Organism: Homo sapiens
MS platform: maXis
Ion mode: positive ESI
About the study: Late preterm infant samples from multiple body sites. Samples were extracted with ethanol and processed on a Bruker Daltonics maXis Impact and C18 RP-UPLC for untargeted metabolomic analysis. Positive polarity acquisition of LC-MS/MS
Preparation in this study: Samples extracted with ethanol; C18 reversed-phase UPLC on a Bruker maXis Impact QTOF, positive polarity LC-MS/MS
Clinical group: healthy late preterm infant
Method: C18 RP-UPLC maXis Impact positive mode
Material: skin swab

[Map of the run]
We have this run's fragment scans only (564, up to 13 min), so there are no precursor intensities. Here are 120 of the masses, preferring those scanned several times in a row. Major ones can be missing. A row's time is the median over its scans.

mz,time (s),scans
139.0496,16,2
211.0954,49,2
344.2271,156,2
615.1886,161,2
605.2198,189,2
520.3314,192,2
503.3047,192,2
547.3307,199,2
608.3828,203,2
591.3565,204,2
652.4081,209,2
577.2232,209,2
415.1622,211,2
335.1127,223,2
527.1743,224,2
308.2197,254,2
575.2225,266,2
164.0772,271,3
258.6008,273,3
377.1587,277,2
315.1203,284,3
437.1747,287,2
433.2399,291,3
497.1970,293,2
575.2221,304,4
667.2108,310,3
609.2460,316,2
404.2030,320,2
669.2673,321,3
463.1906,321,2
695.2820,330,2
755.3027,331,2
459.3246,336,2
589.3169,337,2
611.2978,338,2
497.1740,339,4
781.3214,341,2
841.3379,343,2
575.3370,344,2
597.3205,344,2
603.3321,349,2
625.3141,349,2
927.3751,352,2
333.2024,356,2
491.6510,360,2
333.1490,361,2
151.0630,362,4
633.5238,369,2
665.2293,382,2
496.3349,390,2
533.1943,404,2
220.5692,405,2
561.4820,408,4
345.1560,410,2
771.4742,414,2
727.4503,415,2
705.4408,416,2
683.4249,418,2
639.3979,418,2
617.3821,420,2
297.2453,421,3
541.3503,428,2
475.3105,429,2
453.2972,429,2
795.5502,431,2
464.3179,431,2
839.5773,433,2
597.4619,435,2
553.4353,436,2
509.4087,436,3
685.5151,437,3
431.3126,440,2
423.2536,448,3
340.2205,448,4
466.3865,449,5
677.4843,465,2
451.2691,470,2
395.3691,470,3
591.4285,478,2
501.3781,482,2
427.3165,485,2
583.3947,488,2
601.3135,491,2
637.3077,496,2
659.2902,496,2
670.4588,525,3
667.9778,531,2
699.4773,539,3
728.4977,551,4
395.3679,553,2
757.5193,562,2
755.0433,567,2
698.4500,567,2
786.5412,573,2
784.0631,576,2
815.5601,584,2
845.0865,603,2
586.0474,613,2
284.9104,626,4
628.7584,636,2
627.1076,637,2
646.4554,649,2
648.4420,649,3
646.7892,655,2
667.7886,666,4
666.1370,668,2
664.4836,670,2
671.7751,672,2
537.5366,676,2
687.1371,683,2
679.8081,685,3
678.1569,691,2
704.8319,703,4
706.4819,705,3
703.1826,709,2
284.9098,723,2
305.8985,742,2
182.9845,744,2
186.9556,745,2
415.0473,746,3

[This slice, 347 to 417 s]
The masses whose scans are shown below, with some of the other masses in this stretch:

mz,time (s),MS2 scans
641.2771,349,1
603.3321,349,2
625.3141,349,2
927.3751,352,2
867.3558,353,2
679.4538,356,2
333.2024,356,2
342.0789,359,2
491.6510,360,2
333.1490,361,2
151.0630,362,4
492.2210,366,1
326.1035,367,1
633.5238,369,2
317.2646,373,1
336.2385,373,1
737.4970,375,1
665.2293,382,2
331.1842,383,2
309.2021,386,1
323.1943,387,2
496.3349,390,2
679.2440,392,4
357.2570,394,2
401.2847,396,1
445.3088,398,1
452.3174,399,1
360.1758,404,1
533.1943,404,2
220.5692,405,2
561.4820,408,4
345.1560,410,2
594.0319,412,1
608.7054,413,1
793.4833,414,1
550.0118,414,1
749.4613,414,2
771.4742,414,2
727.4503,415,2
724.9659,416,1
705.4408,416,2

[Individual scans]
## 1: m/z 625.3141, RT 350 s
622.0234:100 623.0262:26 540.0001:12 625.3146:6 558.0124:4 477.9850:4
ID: Tentative composition C30H50NaO12+. This scan alone may not settle the call. Much of the strong signal is not assigned to this ion.

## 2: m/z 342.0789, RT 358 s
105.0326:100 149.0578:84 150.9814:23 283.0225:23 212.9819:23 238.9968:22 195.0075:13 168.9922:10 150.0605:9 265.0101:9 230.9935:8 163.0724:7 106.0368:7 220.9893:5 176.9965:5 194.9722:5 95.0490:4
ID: Likely calcium adduct ion: CaC17H19N2OCl+.

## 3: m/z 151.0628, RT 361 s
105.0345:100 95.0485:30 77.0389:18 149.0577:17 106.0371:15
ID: Ion formula C6H7N4O+; adduct and structure open. This scan alone may not settle the call. Much of the strong signal is not assigned to this ion.

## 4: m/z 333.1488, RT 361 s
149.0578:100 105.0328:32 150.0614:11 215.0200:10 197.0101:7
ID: Tentative composition C18H22NO5+. What was isolated is the M+1 isotope of that ion.

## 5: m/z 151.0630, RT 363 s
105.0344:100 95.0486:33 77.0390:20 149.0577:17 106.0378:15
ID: Ion formula C6H7N4O+; adduct and structure open. This scan alone may not settle the call. Much of the strong signal is not assigned to this ion.

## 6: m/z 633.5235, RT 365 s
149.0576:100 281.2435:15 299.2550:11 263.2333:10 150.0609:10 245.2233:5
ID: Tentative composition C36H73O8+. This scan alone may not settle the call.
Assigned peaks: 149.0576 C9H9O2+; 245.2233 C18H29+; 263.2333 C18H31O+; 281.2435 C18H33O2+; 299.2550 C18H35O3+

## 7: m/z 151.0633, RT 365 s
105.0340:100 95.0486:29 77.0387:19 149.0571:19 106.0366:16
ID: Tentative composition C6H7N4O+. This scan alone may not settle the call. Much of the strong signal is not assigned to this ion.

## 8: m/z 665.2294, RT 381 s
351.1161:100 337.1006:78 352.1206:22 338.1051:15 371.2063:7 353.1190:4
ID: Candidate ion formulas, none certain: C28H41O18+ 0.38. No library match.

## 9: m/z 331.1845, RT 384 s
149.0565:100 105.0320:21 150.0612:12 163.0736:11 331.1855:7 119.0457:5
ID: [M+Na]+ of C18H28O4; best candidate, uncertain: 2-(2-heptoxyethoxy)ethyl benzoate, CCCCCCCOCCOCCOC(=O)c1ccccc1.
Assigned peaks: 119.0457 C6H8NaO+; 149.0565 C7H10NaO2+; 331.1855 precursor
Chance of each structure for C18H28O4 [M+Na]+: 2-(2-heptoxyethoxy)ethyl benzoate, CCCCCCCOCCOCCOC(=O)c1ccccc1, p=0.58; other, p=0.42

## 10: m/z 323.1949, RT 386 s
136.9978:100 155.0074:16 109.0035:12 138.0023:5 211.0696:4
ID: Tentative composition C15H32O5P+. This scan alone may not settle the call.
Assigned peaks: 109.0035 C2H6O3P+; 136.9978 C3H6O4P+
Chance of each structure for C15H31O5P [M+H]+: butyl 3-dibutoxyphosphorylpropanoate, CCCCOC(=O)CCP(=O)(OCCCC)OCCCC, p=0.27; other, p=0.73

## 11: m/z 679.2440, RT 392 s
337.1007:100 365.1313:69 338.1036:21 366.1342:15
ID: Tentative composition C38H40NaO10+. This ion alone may not settle the call.

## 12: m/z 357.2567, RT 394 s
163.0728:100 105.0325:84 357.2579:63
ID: Candidate ion formulas, none certain: C19H37N2O2S+ 0.19. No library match.

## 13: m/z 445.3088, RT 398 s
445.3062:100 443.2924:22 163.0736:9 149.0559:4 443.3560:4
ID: Tentative composition C22H46NaO7+. This ion alone may not settle the call.

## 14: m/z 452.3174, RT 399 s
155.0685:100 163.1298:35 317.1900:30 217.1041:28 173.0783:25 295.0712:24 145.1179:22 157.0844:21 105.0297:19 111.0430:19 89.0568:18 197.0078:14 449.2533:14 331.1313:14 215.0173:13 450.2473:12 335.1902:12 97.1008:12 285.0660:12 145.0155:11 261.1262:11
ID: [M+NH4]+ of C22H42O8; best candidate, uncertain: Bis[2-(2-butoxyethoxy)ethyl] hexandioate, CCCCOCCOCCOC(=O)CCCCC(=O)OCCOCCOCCCC.

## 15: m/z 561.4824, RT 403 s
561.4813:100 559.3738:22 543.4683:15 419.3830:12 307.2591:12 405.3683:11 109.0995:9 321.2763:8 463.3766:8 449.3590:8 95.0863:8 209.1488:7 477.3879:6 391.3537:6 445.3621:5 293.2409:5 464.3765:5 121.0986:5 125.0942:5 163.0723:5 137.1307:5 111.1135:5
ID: Tentative composition C36H65O4+. This scan alone may not settle the call.
Assigned peaks: 95.0863 C7H11+; 109.0995 C8H13+; 125.0942 C8H13O+; 137.1307 C10H17+; 307.2591 C20H35O2+; 321.2763 C21H37O2+; 391.3537 C26H47O2+; 405.3683 C27H49O2+; 419.3830 C28H51O2+; 445.3621 C29H49O3+; 449.3590 C28H49O4+; 463.3766 C29H51O4+ loss of C7H14; 477.3879 C30H53O4+ loss of C6H12; 561.4813 precursor

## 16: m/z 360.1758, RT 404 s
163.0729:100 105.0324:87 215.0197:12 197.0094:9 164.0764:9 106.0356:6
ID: [M+NH4]+ of C20H22O5; best candidate, uncertain: Di(propylene glycol) dibenzoate, CC(COCC(C)OC(=O)c1ccccc1)OC(=O)c1ccccc1. Class: Benzene and substituted derivatives.
Assigned peaks: 105.0324 C7H5O+; 163.0729 C10H11O2+
Chance of each structure for C20H22O5 [M+NH4]+: Di(propylene glycol) dibenzoate, CC(COCC(C)OC(=O)c1ccccc1)OC(=O)c1ccccc1, p=0.62; 2-(2-benzoyloxypropoxy)propyl benzoate, CC(COC(=O)c1ccccc1)OCC(C)OC(=O)c1ccccc1, p=0.14; 2-(1-benzoyloxypropan-2-yloxy)propyl benzoate, CC(COC(=O)c1ccccc1)OC(C)COC(=O)c1ccccc1, p=0.06; 3-(3-benzoyloxypropoxy)propyl benzoate, O=C(OCCCOCCCOC(=O)c1ccccc1)c1ccccc1, p=0.04; other, p=0.14

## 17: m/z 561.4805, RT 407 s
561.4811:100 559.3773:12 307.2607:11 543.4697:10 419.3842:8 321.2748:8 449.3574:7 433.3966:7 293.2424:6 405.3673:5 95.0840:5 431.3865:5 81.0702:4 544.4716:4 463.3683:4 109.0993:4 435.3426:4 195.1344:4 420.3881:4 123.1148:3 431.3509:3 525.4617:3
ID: Losses from the precursor: H2O to 543.4697. Fragments with one fitting formula: 81.0702 C6H9+. No confident formula. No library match.

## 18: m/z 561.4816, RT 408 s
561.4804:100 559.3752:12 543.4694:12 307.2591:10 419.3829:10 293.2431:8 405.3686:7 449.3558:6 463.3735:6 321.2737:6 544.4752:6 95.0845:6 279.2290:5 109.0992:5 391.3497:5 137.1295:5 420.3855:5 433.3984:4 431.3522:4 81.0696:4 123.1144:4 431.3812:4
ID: Ion formula C36H65O4+; adduct and structure open.
Assigned peaks: 81.0696 C6H9+; 95.0845 C7H11+; 109.0992 C8H13+; 279.2290 C18H31O2+; 293.2431 C19H33O2+; 307.2591 C20H35O2+; 405.3686 C27H49O2+; 419.3829 C28H51O2+; 431.3522 C28H47O3+; 433.3984 C29H53O2+; 449.3558 C28H49O4+; 463.3735 C29H51O4+ loss of C7H14; 543.4694 C36H63O3+ loss of H2O; 561.4804 precursor

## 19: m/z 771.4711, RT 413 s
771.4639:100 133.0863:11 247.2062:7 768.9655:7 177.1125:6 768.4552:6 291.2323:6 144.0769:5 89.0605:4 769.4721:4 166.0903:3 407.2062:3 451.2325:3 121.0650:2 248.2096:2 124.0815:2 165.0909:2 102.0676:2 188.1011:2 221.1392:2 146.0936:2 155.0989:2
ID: Fragments with one fitting formula: 89.0605 C4H9O2+. Commonly read as 89.0605 (polyethylene glycol unit), though other structures fit. No confident formula. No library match.

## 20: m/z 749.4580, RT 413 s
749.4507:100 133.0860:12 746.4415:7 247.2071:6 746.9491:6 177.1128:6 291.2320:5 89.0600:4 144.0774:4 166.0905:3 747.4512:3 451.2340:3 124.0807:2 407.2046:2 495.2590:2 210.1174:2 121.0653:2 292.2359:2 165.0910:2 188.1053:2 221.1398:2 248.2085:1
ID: Fragments with one fitting formula: 89.0600 C4H9O2+. Commonly read as 89.0600 (polyethylene glycol unit), though other structures fit. No confident formula. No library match.

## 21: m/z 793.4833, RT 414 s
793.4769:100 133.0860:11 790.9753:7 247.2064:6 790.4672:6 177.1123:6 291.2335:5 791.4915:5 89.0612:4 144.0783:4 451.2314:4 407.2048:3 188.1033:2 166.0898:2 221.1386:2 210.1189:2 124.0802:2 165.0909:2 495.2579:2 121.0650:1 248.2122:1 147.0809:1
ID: Fragments with one fitting formula: 89.0612 C4H9O2+. Commonly read as 89.0612 (polyethylene glycol unit), though other structures fit. No confident formula. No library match.

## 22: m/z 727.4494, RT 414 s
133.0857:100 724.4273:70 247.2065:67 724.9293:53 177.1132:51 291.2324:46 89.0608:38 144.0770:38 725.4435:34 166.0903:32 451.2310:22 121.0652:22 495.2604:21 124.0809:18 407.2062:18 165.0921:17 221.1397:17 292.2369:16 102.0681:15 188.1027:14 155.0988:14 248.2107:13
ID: Fragments with one fitting formula: 89.0608 C4H9O2+. Commonly read as 89.0608 (polyethylene glycol unit), though other structures fit. No confident formula. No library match.

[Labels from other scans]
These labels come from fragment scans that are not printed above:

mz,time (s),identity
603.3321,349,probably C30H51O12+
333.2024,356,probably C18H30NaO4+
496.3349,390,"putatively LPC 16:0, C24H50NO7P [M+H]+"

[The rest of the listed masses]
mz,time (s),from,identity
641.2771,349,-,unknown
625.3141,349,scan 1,tentatively C30H50NaO12+ (the spectrum may be mixed)
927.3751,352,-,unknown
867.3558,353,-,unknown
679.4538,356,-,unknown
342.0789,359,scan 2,probably a calcium adduct ion
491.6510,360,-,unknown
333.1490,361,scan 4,perhaps an isotope peak of C18H22NO5+
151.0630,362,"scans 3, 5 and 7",probably C6H7N4O+ (the spectrum may be mixed)
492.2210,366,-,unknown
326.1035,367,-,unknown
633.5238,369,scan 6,tentatively C36H73O8+
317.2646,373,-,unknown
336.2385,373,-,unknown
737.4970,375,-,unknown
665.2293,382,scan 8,unknown
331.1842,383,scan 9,"tentatively 2-(2-heptoxyethoxy)ethyl benzoate, C18H28O4 [M+Na]+, usually a lab contaminant"
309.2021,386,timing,"probably [M+H]+ of the molecule that gives 331.1842 (tentatively 2-(2-heptoxyethoxy)ethyl benzoate), usually a lab contaminant"
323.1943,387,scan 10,tentatively C15H32O5P+
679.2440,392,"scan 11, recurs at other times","tentatively C38H40NaO10+ (perhaps background, or a peak's tail)"
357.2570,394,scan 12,unknown
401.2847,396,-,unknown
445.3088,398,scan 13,tentatively C22H46NaO7+
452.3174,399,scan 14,"tentatively Bis[2-(2-butoxyethoxy)ethyl] hexandioate, C22H42O8 [M+NH4]+, usually a lab contaminant"
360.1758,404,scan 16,"tentatively Di(propylene glycol) dibenzoate, C20H22O5 [M+NH4]+, usually a lab contaminant"
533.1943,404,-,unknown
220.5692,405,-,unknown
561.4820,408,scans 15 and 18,tentatively C36H65O4+
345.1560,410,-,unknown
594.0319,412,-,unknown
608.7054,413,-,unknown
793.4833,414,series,"likely an ethoxylated polymer, one of a series with steps of C2H4O"
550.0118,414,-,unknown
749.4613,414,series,"likely an ethoxylated polymer, one of a series with steps of C2H4O"
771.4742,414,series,"likely an ethoxylated polymer, one of a series with steps of C2H4O"
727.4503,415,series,"likely an ethoxylated polymer, one of a series with steps of C2H4O"
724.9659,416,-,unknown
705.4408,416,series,"likely an ethoxylated polymer, one of a series with steps of C2H4O"

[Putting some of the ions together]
- At 383 s, 2 masses probably come from one molecule, tentatively 2-(2-heptoxyethoxy)ethyl benzoate (C18H28O4), usually a lab contaminant: 331.1842 [M+Na]+ and 309.2021 [M+H]+.